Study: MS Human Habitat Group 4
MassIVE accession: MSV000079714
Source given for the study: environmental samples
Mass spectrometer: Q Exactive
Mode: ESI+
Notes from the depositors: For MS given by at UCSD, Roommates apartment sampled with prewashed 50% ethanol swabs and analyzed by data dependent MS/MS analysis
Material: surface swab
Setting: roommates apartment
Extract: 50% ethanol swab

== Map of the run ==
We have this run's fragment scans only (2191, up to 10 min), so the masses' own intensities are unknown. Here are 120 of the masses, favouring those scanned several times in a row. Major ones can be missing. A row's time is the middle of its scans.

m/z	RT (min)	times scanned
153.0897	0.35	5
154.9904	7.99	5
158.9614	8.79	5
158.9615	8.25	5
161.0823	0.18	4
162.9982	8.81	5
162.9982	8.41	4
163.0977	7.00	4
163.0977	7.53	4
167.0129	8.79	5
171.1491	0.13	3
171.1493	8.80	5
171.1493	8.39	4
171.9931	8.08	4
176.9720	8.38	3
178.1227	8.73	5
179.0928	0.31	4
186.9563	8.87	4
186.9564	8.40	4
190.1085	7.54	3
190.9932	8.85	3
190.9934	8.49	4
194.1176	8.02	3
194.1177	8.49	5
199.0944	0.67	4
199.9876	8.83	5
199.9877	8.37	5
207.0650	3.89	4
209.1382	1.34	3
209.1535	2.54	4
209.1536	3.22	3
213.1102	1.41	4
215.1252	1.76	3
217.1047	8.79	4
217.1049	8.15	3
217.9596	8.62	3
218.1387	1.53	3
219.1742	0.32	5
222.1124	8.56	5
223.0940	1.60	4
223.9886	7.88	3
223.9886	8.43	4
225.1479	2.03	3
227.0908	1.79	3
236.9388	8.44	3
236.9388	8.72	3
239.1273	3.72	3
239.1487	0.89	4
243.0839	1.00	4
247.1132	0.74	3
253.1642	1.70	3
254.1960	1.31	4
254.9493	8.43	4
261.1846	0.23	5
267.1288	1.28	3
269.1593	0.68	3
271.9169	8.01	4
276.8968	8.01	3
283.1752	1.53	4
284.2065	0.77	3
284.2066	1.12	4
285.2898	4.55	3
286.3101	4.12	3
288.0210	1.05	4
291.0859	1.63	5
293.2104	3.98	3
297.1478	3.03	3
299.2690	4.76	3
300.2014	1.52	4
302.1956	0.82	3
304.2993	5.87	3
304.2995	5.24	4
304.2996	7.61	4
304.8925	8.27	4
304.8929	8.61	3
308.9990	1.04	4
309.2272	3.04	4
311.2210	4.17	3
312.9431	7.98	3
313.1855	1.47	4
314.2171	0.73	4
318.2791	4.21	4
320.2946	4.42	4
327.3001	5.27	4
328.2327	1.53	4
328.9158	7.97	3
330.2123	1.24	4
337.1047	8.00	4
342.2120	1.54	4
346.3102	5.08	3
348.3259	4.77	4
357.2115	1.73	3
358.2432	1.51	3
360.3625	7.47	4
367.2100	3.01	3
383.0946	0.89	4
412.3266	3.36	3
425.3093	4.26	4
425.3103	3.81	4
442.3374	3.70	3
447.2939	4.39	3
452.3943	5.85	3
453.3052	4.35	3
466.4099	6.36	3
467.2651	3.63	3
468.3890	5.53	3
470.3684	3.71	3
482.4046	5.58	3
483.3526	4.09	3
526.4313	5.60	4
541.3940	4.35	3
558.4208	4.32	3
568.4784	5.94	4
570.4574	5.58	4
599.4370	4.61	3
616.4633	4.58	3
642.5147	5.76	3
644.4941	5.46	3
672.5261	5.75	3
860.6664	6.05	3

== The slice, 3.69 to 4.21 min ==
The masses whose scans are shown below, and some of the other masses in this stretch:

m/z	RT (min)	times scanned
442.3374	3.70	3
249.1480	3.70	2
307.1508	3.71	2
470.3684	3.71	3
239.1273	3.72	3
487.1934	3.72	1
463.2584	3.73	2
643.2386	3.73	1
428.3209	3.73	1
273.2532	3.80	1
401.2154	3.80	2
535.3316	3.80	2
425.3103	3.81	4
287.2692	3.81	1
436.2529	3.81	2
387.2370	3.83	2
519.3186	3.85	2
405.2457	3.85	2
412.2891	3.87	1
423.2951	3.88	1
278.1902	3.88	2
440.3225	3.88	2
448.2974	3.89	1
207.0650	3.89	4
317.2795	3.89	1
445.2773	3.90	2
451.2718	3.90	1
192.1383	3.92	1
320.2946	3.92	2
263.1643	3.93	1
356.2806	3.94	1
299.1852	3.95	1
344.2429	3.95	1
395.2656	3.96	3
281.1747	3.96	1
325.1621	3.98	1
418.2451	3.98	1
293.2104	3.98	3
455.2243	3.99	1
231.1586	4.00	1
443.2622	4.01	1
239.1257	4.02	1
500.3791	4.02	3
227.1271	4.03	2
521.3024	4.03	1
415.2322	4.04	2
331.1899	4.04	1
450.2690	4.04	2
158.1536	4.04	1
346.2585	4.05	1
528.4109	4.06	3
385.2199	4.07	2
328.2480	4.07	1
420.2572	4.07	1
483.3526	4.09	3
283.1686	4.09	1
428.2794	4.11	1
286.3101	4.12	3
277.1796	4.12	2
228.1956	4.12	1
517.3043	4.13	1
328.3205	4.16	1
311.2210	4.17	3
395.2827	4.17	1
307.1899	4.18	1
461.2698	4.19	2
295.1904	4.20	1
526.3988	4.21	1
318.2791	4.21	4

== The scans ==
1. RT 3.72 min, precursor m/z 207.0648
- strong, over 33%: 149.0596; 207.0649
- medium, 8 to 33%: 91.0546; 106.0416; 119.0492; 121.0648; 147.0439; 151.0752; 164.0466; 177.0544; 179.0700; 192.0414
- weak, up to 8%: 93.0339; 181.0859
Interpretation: The ion is C11H11O4+.
Peak formulas, by exact mass: 91.0546 C7H7+; 93.0339 C6H5O+; 106.0416 C7H6O+•; 119.0492 C8H7O+ (C3H4O3 lost); 121.0648 C8H9O+ (C3H2O3 lost); 147.0439 C9H7O2+ (C2H4O2 lost); 149.0596 C9H9O2+ (C2H2O2 lost); 151.0752 C9H11O2+ (C2O2 lost); 164.0466 C9H8O3+•; 177.0544 C10H9O3+ (CH2O lost); 179.0700 C10H11O3+ (CO lost); 192.0414 C10H8O4+•; 207.0649 C11H11O4+ (precursor)

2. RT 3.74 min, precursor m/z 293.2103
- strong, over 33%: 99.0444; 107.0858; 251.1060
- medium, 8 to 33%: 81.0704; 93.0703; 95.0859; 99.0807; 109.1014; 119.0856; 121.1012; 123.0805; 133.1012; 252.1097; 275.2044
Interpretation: The ion is C18H29O3+.
Peak formulas, by exact mass: 81.0704 C6H9+; 93.0703 C7H9+; 95.0859 C7H11+; 99.0444 C5H7O2+; 99.0807 C6H11O+; 107.0858 C8H11+; 109.1014 C8H13+; 119.0856 C9H11+; 121.1012 C9H13+; 123.0805 C8H11O+

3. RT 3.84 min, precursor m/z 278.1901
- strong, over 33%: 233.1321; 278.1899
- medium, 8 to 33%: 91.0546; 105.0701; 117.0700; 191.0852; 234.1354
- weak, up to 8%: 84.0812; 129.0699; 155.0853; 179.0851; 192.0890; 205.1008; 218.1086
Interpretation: Neutral formula C20H23N ([M+H]+); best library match Amitriptyline, SMILES CN(C)CCC=C1c2ccccc2CCc2ccccc21. Class: Benzenoids > Dibenzocycloheptenes.
Peak formulas, by exact mass: 84.0812 C5H10N+; 91.0546 C7H7+ benzyl/tropylium; 105.0701 C8H9+; 117.0700 C9H9+; 129.0699 C10H9+; 155.0853 C12H11+; 179.0851 C14H11+ (C6H13N lost); 191.0852 C15H11+ (C5H13N lost); 205.1008 C16H13+ (piece *C=C1c2ccccc2CCc2ccccc21); 218.1086 C17H14+•; 233.1321 C18H17+ (C2H7N lost); 278.1899 C20H24N+ (precursor)

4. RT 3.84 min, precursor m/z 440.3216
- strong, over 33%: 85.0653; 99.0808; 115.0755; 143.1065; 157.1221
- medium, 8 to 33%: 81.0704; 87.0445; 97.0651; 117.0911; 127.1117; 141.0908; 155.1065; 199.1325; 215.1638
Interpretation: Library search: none. Candidate ion formulas, none certain: C21H46NO8+ 0.62. If right, neutral C21H42O8, [M+NH4]+. Under C21H46NO8+: fragment formulas: 215.1638 C12H23O3+, 199.1325 C11H19O3+, 157.1221 C9H17O2+, 155.1065 C9H15O2+, 143.1065 C8H15O2+, 141.0908 C8H13O2+, 127.1117 C8H15O+, 117.0911 C6H13O2+, 115.0755 C6H11O2+, 99.0808 C6H11O+, 97.0651 C6H9O+, 87.0445 C4H7O2+, 85.0653 C5H9O+, 81.0704 C6H9+.

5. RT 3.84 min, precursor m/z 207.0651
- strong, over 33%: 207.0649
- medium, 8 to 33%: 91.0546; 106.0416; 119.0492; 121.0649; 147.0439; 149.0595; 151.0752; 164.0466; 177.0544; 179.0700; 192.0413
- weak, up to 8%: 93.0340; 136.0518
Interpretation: The ion is C11H11O4+.
Ranked candidates: 4-(hydroxymethyl)-5,7-dimethoxy-3H-2-benzofuran-1-one, COc1cc(OC)c2c(c1CO)COC2=O as [M+H-H2O]+: 0.07; 5,7-dimethoxy-1-benzofuran-2-carbaldehyde, COc1cc(OC)c2oc(C=O)cc2c1 as [M+H]+: 0.04; none of these: 0.89
Peak formulas, by exact mass: 91.0546 C7H7+; 93.0340 C6H5O+; 106.0416 C7H6O+•; 119.0492 C8H7O+ (C3H4O3 lost); 121.0649 C8H9O+ (C3H2O3 lost); 136.0518 C8H8O2+•; 147.0439 C9H7O2+ (C2H4O2 lost); 149.0595 C9H9O2+ (C2H2O2 lost); 151.0752 C9H11O2+ (C2O2 lost); 164.0466 C9H8O3+•; 177.0544 C10H9O3+ (CH2O lost); 179.0700 C10H11O3+ (CO lost); 192.0413 C10H8O4+•; 207.0649 C11H11O4+ (precursor)

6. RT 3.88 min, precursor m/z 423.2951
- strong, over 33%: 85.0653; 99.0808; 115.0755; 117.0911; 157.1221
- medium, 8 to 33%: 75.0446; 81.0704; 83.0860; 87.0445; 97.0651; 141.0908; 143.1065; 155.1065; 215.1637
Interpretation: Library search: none. Candidate ion formulas, none certain: C21H43O8+ 0.80; C22H39N4O4+ 0.09. If right, neutral C21H42O8, [M+H]+. Under C21H43O8+: fragments: 215.1637 C12H23O3+, 157.1221 C9H17O2+, 155.1065 C9H15O2+, 143.1065 C8H15O2+, 141.0908 C8H13O2+, 117.0911 C6H13O2+, 115.0755 C6H11O2+, 99.0808 C6H11O+, 97.0651 C6H9O+, 87.0445 C4H7O2+, 85.0653 C5H9O+, 83.0860 C6H11+, 81.0704 C6H9+, 75.0446 C3H7O2+.

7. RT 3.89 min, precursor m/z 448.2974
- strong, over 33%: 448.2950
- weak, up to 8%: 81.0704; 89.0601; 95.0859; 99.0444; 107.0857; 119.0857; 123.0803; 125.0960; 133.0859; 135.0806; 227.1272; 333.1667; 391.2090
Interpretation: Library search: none. No confident formula. Fragments with one fitting formula: 135.0806 C9H11O+, 119.0857 C9H11+, 107.0857 C8H11+, 99.0444 C5H7O2+, 95.0859 C7H11+, 89.0601 C4H9O2+, 81.0704 C6H9+. Commonly read as 89.0601 (polyethylene glycol unit), though other structures fit.

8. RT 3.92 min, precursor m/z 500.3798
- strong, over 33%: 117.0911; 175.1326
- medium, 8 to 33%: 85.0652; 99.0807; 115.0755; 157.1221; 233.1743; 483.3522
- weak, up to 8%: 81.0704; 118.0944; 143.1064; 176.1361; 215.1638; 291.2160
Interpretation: Likely PPG (8), CC(O)COC(C)COC(C)COC(C)COC(C)COC(C)COC(C)COC(C)CO (C24H50O9, [M+NH4]+). Likely class: Organooxygen compounds.
Ranked candidates for C24H50O9 [M+NH4]+: PPG (8), CC(O)COC(C)COC(C)COC(C)COC(C)COC(C)COC(C)COC(C)CO: 0.75; OCCCOCCCOCCCOCCCOCCCOCCCOCCCOCCCO: 0.05; CC(O)COC(C)COC(C)COC(C)COCC(C)OCC(C)OCC(C)OCC(C)O: 0.04; none of these: 0.16
Peak formulas, by exact mass: 81.0704 C6H9+; 85.0652 C5H9O+; 99.0807 C6H11O+; 115.0755 C6H11O2+; 117.0911 C6H13O2+; 143.1064 C8H15O2+; 157.1221 C9H17O2+; 175.1326 C9H19O3+; 215.1638 C12H23O3+; 233.1743 C12H25O4+; 483.3522 C24H51O9+ (NH3 lost)

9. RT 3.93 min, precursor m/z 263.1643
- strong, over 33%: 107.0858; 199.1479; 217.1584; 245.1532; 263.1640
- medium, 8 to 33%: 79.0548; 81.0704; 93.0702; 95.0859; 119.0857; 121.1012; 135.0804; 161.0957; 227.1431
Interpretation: The ion is C16H23O3+.
Peak formulas, by exact mass: 79.0548 C6H7+; 81.0704 C6H9+; 93.0702 C7H9+; 95.0859 C7H11+; 107.0858 C8H11+; 119.0857 C9H11+; 121.1012 C9H13+; 135.0804 C9H11O+; 161.0957 C11H13O+; 199.1479 C15H19+ (CH2O2 + H2O lost); 217.1584 C15H21O+ (CH2O2 lost); 227.1431 C16H19O+ (2 H2O lost); 245.1532 C16H21O2+ (H2O lost); 263.1640 C16H23O3+ (precursor)

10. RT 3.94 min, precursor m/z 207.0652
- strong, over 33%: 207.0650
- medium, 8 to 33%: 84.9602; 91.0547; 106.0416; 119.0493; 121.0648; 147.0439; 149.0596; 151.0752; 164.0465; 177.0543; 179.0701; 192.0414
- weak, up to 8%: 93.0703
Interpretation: The ion is C11H11O4+.
Peak formulas, by exact mass: 91.0547 C7H7+; 93.0703 C7H9+; 106.0416 C7H6O+•; 119.0493 C8H7O+ (C3H4O3 lost); 121.0648 C8H9O+ (C3H2O3 lost); 147.0439 C9H7O2+ (C2H4O2 lost); 149.0596 C9H9O2+ (C2H2O2 lost); 151.0752 C9H11O2+ (C2O2 lost); 164.0465 C9H8O3+•; 177.0543 C10H9O3+ (CH2O lost); 179.0701 C10H11O3+ (CO lost); 192.0414 C10H8O4+•; 207.0650 C11H11O4+ (precursor)

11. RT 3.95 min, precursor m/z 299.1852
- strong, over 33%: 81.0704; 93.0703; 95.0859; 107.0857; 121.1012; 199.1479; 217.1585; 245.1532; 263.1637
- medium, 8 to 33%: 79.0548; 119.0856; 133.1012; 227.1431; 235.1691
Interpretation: The ion is C16H27O5+.
Peak formulas, by exact mass: 79.0548 C6H7+; 81.0704 C6H9+; 93.0703 C7H9+; 95.0859 C7H11+; 107.0857 C8H11+; 119.0856 C9H11+; 121.1012 C9H13+; 199.1479 C15H19+; 217.1585 C15H21O+; 227.1431 C16H19O+; 235.1691 C15H23O2+ (CH2O2 + H2O lost); 245.1532 C16H21O2+ (3 H2O lost); 263.1637 C16H23O3+ (2 H2O lost)

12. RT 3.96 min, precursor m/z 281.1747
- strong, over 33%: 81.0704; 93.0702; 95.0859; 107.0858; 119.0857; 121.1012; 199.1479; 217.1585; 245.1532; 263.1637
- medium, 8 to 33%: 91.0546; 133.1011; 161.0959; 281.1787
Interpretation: The ion is C16H25O4+.
Peak formulas, by exact mass: 81.0704 C6H9+; 91.0546 C7H7+; 93.0702 C7H9+; 95.0859 C7H11+; 107.0858 C8H11+; 119.0857 C9H11+; 121.1012 C9H13+; 161.0959 C11H13O+; 199.1479 C15H19+; 217.1585 C15H21O+ (CH2O2 + H2O lost); 245.1532 C16H21O2+ (2 H2O lost); 263.1637 C16H23O3+ (H2O lost)

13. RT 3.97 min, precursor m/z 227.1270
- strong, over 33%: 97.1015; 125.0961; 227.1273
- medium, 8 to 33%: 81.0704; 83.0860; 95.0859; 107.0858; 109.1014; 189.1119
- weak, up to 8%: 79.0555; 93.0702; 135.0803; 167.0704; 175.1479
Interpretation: The ion is C12H19O4+. May be an in-source fragment.
Peak formulas, by exact mass: 81.0704 C6H9+; 83.0860 C6H11+; 93.0702 C7H9+; 95.0859 C7H11+; 97.1015 C7H13+; 107.0858 C8H11+; 109.1014 C8H13+; 125.0961 C8H13O+; 135.0803 C9H11O+ (C3H8O3 lost); 167.0704 C9H11O3+ (C3H8O lost); 189.1119 C9H17O4+ (C3H2 lost); 227.1273 C12H19O4+ (precursor)

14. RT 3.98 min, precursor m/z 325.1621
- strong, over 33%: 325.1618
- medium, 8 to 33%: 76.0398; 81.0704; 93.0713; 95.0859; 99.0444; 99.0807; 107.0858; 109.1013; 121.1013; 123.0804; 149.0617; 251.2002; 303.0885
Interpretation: The ion is C15H26NaO6+. Another ion of the same compound would help confirm this.
Peak formulas, by exact mass: 81.0704 C6H9+; 95.0859 C7H11+; 99.0444 C5H7O2+; 99.0807 C6H11O+; 107.0858 C8H11+; 109.1013 C8H13+; 121.1013 C9H13+; 123.0804 C8H11O+; 325.1618 C15H26NaO6+ (precursor)

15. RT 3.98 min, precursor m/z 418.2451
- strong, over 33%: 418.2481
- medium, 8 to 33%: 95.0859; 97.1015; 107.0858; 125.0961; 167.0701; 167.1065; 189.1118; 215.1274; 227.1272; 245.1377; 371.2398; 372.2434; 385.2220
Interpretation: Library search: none. No confident formula. Fragments with one fitting formula: 107.0858 C8H11+, 97.1015 C7H13+, 95.0859 C7H11+.

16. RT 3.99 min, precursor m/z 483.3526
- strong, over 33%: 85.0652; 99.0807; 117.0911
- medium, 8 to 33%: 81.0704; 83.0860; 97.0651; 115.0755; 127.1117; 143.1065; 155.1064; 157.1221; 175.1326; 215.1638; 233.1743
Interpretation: Elutes with scan 8, and the two masses fit one molecule, C24H50O9, as [M+NH4]+ there and [M+H]+ here. The ion is then C24H51O9+.
Ranked candidates for C24H50O9 [M+H]+: PPG (8), CC(O)COC(C)COC(C)COC(C)COC(C)COC(C)COC(C)COC(C)CO: 0.10; OCCCOCCCOCCCOCCCOCCCOCCCOCCCOCCCO: 0.04; none of these: 0.86
Peak formulas, by exact mass: 81.0704 C6H9+; 83.0860 C6H11+; 85.0652 C5H9O+; 97.0651 C6H9O+; 99.0807 C6H11O+; 115.0755 C6H11O2+; 117.0911 C6H13O2+; 127.1117 C8H15O+; 143.1065 C8H15O2+; 155.1064 C9H15O2+; 157.1221 C9H17O2+; 175.1326 C9H19O3+; 215.1638 C12H23O3+; 233.1743 C12H25O4+

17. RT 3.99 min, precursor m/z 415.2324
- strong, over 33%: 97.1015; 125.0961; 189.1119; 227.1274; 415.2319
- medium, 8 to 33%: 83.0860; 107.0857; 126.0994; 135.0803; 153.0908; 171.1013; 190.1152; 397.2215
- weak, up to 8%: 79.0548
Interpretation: The ion is C21H35O8+.
Peak formulas, by exact mass: 79.0548 C6H7+; 83.0860 C6H11+; 97.1015 C7H13+; 107.0857 C8H11+; 125.0961 C8H13O+; 135.0803 C9H11O+; 153.0908 C9H13O2+; 171.1013 C9H15O3+; 189.1119 C9H17O4+; 227.1274 C12H19O4+; 397.2215 C21H33O7+ (H2O lost); 415.2319 C21H35O8+ (precursor)

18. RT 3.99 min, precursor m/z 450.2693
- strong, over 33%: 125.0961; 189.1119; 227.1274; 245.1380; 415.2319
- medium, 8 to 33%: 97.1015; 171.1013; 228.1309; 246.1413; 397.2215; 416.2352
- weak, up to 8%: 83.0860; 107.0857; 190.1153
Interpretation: Ion formula probably C21H40NO9+.
Peak formulas, by exact mass: 83.0860 C6H11+; 97.1015 C7H13+; 107.0857 C8H11+; 125.0961 C8H13O+; 171.1013 C9H15O3+; 189.1119 C9H17O4+; 227.1274 C12H19O4+; 245.1380 C12H21O5+; 397.2215 C21H33O7+ (2 H2O + NH3 lost); 415.2319 C21H35O8+ (H2O + NH3 lost)

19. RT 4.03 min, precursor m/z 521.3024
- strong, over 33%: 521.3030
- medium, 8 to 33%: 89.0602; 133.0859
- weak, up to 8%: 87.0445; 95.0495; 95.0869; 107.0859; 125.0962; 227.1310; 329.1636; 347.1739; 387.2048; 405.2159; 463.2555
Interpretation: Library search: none. No confident formula. Fragments with one fitting formula: 125.0962 C8H13O+, 107.0859 C8H11+, 95.0495 C6H7O+, 89.0602 C4H9O2+, 87.0445 C4H7O2+. Commonly read as 89.0602 (polyethylene glycol unit), though other structures fit.

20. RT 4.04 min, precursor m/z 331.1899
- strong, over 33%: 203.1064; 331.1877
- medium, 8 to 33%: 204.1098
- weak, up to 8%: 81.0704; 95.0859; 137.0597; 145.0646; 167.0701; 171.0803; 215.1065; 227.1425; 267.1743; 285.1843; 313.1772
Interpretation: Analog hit: 1,4a-dimethyl-9-oxo-7-propan-2-yl-3,4,10,10a-tetrahydro-2H-phenanthrene-1-carboxylic acid | CC(C)c1ccc2c(c1)C(=O)CC1C(C)(C(=O)O)CCCC21C | [M+H]+ | delta +15.9949 | +O. So [M+H]+ of C20H26O4. Reads as an extra oxygen (hydroxylated or oxidized form). The scaffold is a hypothesis.
Peak formulas, by exact mass: 145.0646 C10H9O+; 171.0803 C12H11O+; 203.1064 C13H15O2+; 215.1065 C14H15O2+; 227.1425 C16H19O+; 267.1743 C19H23O+ (CH2O2 + H2O lost); 285.1843 C19H25O2+ (CH2O2 lost); 331.1877 C20H27O4+ (precursor)

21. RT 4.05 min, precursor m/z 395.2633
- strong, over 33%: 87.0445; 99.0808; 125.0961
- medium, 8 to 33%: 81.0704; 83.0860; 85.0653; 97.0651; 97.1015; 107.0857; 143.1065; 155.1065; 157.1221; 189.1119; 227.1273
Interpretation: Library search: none. Candidate ion formulas, none certain: C19H39O8+ 0.73. If right, neutral C19H38O8, [M+H]+. Under C19H39O8+: peaks explained: 189.1119 C9H17O4+, 157.1221 C9H17O2+, 155.1065 C9H15O2+, 143.1065 C8H15O2+, 125.0961 C8H13O+, 107.0857 C8H11+, 99.0808 C6H11O+, 97.1015 C7H13+, 97.0651 C6H9O+, 87.0445 C4H7O2+, 85.0653 C5H9O+, 83.0860 C6H11+, 81.0704 C6H9+.

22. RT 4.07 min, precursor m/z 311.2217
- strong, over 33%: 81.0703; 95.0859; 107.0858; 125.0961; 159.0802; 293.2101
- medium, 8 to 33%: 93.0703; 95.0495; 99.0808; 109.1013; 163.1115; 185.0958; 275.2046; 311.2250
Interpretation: The ion is C18H31O4+. May be an in-source fragment.
Peak formulas, by exact mass: 81.0703 C6H9+; 93.0703 C7H9+; 95.0495 C6H7O+; 95.0859 C7H11+; 99.0808 C6H11O+; 107.0858 C8H11+; 109.1013 C8H13+; 125.0961 C8H13O+; 159.0802 C11H11O+; 163.1115 C11H15O+; 293.2101 C18H29O3+ (H2O lost); 311.2250 C18H31O4+ (precursor)

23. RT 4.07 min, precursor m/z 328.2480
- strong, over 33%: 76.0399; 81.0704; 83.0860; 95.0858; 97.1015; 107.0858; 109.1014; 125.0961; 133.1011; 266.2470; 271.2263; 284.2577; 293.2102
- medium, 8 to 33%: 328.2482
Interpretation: The ion is C18H34NO4+. Likely class: Carboxylic acids and derivatives.
Peak formulas, by exact mass: 76.0399 C2H6NO2+; 81.0704 C6H9+; 83.0860 C6H11+; 95.0858 C7H11+; 97.1015 C7H13+; 107.0858 C8H11+; 109.1014 C8H13+; 125.0961 C8H13O+; 266.2470 C17H32NO+ (CH2O3 lost); 271.2263 C16H31O3+ (C2H3NO lost); 284.2577 C17H34NO2+ (CO2 lost); 293.2102 C18H29O3+ (H2O + NH3 lost); 328.2482 C18H34NO4+ (precursor)

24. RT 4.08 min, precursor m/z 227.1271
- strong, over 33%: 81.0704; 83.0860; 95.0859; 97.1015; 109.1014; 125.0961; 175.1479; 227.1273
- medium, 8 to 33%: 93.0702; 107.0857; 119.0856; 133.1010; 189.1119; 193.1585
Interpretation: The ion is C12H19O4+. May be an in-source fragment.
Peak formulas, by exact mass: 81.0704 C6H9+; 83.0860 C6H11+; 93.0702 C7H9+; 95.0859 C7H11+; 97.1015 C7H13+; 107.0857 C8H11+; 109.1014 C8H13+; 119.0856 C9H11+; 125.0961 C8H13O+; 189.1119 C9H17O4+ (C3H2 lost); 227.1273 C12H19O4+ (precursor)

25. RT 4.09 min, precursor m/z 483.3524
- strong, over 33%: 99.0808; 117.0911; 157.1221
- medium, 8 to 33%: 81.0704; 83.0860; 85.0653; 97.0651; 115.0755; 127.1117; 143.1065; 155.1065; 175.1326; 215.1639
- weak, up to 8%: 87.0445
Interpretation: Comes out with scan 8, and together they fit one molecule, C24H50O9, as [M+NH4]+ there and [M+H]+ here. So this ion is probably C24H51O9+.
Ranked candidates for C24H50O9 [M+H]+: PPG (8), CC(O)COC(C)COC(C)COC(C)COC(C)COC(C)COC(C)COC(C)CO: 0.10; OCCCOCCCOCCCOCCCOCCCOCCCOCCCOCCCO: 0.04; none of these: 0.86
Peak formulas, by exact mass: 81.0704 C6H9+; 83.0860 C6H11+; 85.0653 C5H9O+; 87.0445 C4H7O2+; 97.0651 C6H9O+; 99.0808 C6H11O+; 115.0755 C6H11O2+; 117.0911 C6H13O2+; 127.1117 C8H15O+; 143.1065 C8H15O2+; 155.1065 C9H15O2+; 157.1221 C9H17O2+; 175.1326 C9H19O3+; 215.1639 C12H23O3+

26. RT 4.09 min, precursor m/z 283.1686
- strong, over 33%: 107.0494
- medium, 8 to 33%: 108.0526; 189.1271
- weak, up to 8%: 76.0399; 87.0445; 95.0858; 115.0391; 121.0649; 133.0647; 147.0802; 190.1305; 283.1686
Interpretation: The ion is C19H23O2+.
Ranked candidates for C19H24O3 [M+H-H2O]+: Centrolobol, Oc1ccc(CCCCC(O)CCc2ccc(O)cc2)cc1: 0.10; none of these: 0.90
Peak formulas, by exact mass: 107.0494 C7H7O+; 133.0647 C9H9O+; 147.0802 C10H11O+; 189.1271 C13H17O+ (C6H6O lost); 283.1686 C19H23O2+ (precursor)

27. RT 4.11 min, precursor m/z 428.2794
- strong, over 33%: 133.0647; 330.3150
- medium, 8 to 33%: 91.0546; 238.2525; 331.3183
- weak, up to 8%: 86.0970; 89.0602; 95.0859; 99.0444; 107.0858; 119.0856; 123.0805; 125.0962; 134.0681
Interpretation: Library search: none. No confident formula. Fragments with one fitting formula: 119.0856 C9H11+, 91.0546 C7H7+. Commonly read as 91.0546 (benzyl or tropylium), though other structures fit.

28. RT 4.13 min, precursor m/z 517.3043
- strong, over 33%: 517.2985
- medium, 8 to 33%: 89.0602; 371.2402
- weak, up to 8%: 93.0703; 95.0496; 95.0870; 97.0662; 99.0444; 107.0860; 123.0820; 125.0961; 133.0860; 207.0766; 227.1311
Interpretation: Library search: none. No confident formula. Fragments with one fitting formula: 107.0860 C8H11+, 99.0444 C5H7O2+, 95.0496 C6H7O+, 93.0703 C7H9+, 89.0602 C4H9O2+. Commonly read as 89.0602 (polyethylene glycol unit), though other structures fit.

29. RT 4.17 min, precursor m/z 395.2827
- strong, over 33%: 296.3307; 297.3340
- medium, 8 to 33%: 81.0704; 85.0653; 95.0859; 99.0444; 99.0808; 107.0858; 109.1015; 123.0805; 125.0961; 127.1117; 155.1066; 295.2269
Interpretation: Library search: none. No confident formula. Fragments with one fitting formula: 109.1015 C8H13+, 107.0858 C8H11+, 99.0808 C6H11O+, 99.0444 C5H7O2+, 95.0859 C7H11+, 85.0653 C5H9O+, 81.0704 C6H9+.

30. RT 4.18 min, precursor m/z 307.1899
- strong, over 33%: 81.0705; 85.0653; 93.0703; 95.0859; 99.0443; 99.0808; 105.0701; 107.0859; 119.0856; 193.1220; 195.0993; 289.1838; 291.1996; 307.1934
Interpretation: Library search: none. No confident formula. Fragments with one fitting formula: 119.0856 C9H11+, 107.0859 C8H11+, 105.0701 C8H9+, 99.0808 C6H11O+, 99.0443 C5H7O2+, 95.0859 C7H11+, 93.0703 C7H9+, 85.0653 C5H9O+, 81.0705 C6H9+.

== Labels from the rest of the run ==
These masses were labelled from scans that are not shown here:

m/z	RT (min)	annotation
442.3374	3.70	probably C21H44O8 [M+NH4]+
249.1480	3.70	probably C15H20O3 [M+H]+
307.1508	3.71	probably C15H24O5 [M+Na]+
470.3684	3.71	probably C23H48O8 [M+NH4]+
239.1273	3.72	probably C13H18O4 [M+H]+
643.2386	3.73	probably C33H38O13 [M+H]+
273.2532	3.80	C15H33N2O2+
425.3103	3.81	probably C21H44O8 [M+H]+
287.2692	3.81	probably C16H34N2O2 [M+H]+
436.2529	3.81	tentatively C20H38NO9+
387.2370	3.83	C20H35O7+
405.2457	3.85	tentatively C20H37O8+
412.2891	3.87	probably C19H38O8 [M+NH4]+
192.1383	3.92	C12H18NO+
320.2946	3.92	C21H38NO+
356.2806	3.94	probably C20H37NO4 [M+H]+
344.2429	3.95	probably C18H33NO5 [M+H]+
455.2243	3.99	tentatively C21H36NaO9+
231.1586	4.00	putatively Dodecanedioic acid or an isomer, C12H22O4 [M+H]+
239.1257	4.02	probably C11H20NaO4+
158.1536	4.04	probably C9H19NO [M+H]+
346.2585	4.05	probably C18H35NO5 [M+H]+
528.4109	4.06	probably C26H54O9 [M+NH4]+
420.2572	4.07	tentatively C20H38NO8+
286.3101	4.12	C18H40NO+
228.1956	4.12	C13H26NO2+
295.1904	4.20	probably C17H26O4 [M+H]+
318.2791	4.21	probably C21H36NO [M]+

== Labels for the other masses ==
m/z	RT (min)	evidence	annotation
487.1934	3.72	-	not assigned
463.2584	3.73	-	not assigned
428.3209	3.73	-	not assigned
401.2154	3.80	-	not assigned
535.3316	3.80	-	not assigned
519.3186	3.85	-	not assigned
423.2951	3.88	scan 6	not assigned
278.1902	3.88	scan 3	putatively Amitriptyline, C20H23N [M+H]+
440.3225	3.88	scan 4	not assigned
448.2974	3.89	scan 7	not assigned
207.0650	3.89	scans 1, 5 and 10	C11H11O4+
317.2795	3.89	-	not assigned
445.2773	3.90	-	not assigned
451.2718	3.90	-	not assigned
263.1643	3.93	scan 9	C16H23O3+
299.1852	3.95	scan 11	C16H27O5+
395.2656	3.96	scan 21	not assigned
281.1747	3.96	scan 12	C16H25O4+
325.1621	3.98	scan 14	probably C15H26NaO6+
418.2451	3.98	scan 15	not assigned
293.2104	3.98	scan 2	C18H29O3+
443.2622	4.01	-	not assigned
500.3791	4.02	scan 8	likely PPG (8), C24H50O9 [M+NH4]+, usually a lab contaminant
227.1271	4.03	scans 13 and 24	C12H19O4+
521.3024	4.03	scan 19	not assigned
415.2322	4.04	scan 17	C21H35O8+
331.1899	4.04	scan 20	probably C20H26O4 [M+H]+
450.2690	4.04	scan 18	tentatively C21H40NO9+
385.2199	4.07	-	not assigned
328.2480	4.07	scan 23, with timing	probably [M+H-H2O]+ of the molecule that gives 346.2585 (C18H35NO5)
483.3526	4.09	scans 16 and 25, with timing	probably [M+H]+ of the molecule that gives 500.3791 (likely PPG (8)), usually a lab contaminant
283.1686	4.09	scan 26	C19H23O2+
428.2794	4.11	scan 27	not assigned
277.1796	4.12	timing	probably [M+H-H2O]+ of the molecule that gives 295.1904 (C17H26O4)
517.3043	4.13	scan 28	not assigned
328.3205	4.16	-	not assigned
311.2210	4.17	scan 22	C18H31O4+
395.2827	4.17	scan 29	not assigned
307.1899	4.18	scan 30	not assigned
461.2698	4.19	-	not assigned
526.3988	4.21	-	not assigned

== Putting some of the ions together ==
- At 4.02 min, 2 masses probably come from one molecule, likely PPG (8) (C24H50O9), usually a lab contaminant: 500.3791 [M+NH4]+ and 483.3526 [M+H]+.
- At 4.05 min, 2 masses probably come from one molecule, C18H35NO5: 346.2585 [M+H]+ and 328.2480 [M+H-H2O]+.
- At 4.20 min, 2 masses probably come from one molecule, C17H26O4: 295.1904 [M+H]+ and 277.1796 [M+H-H2O]+.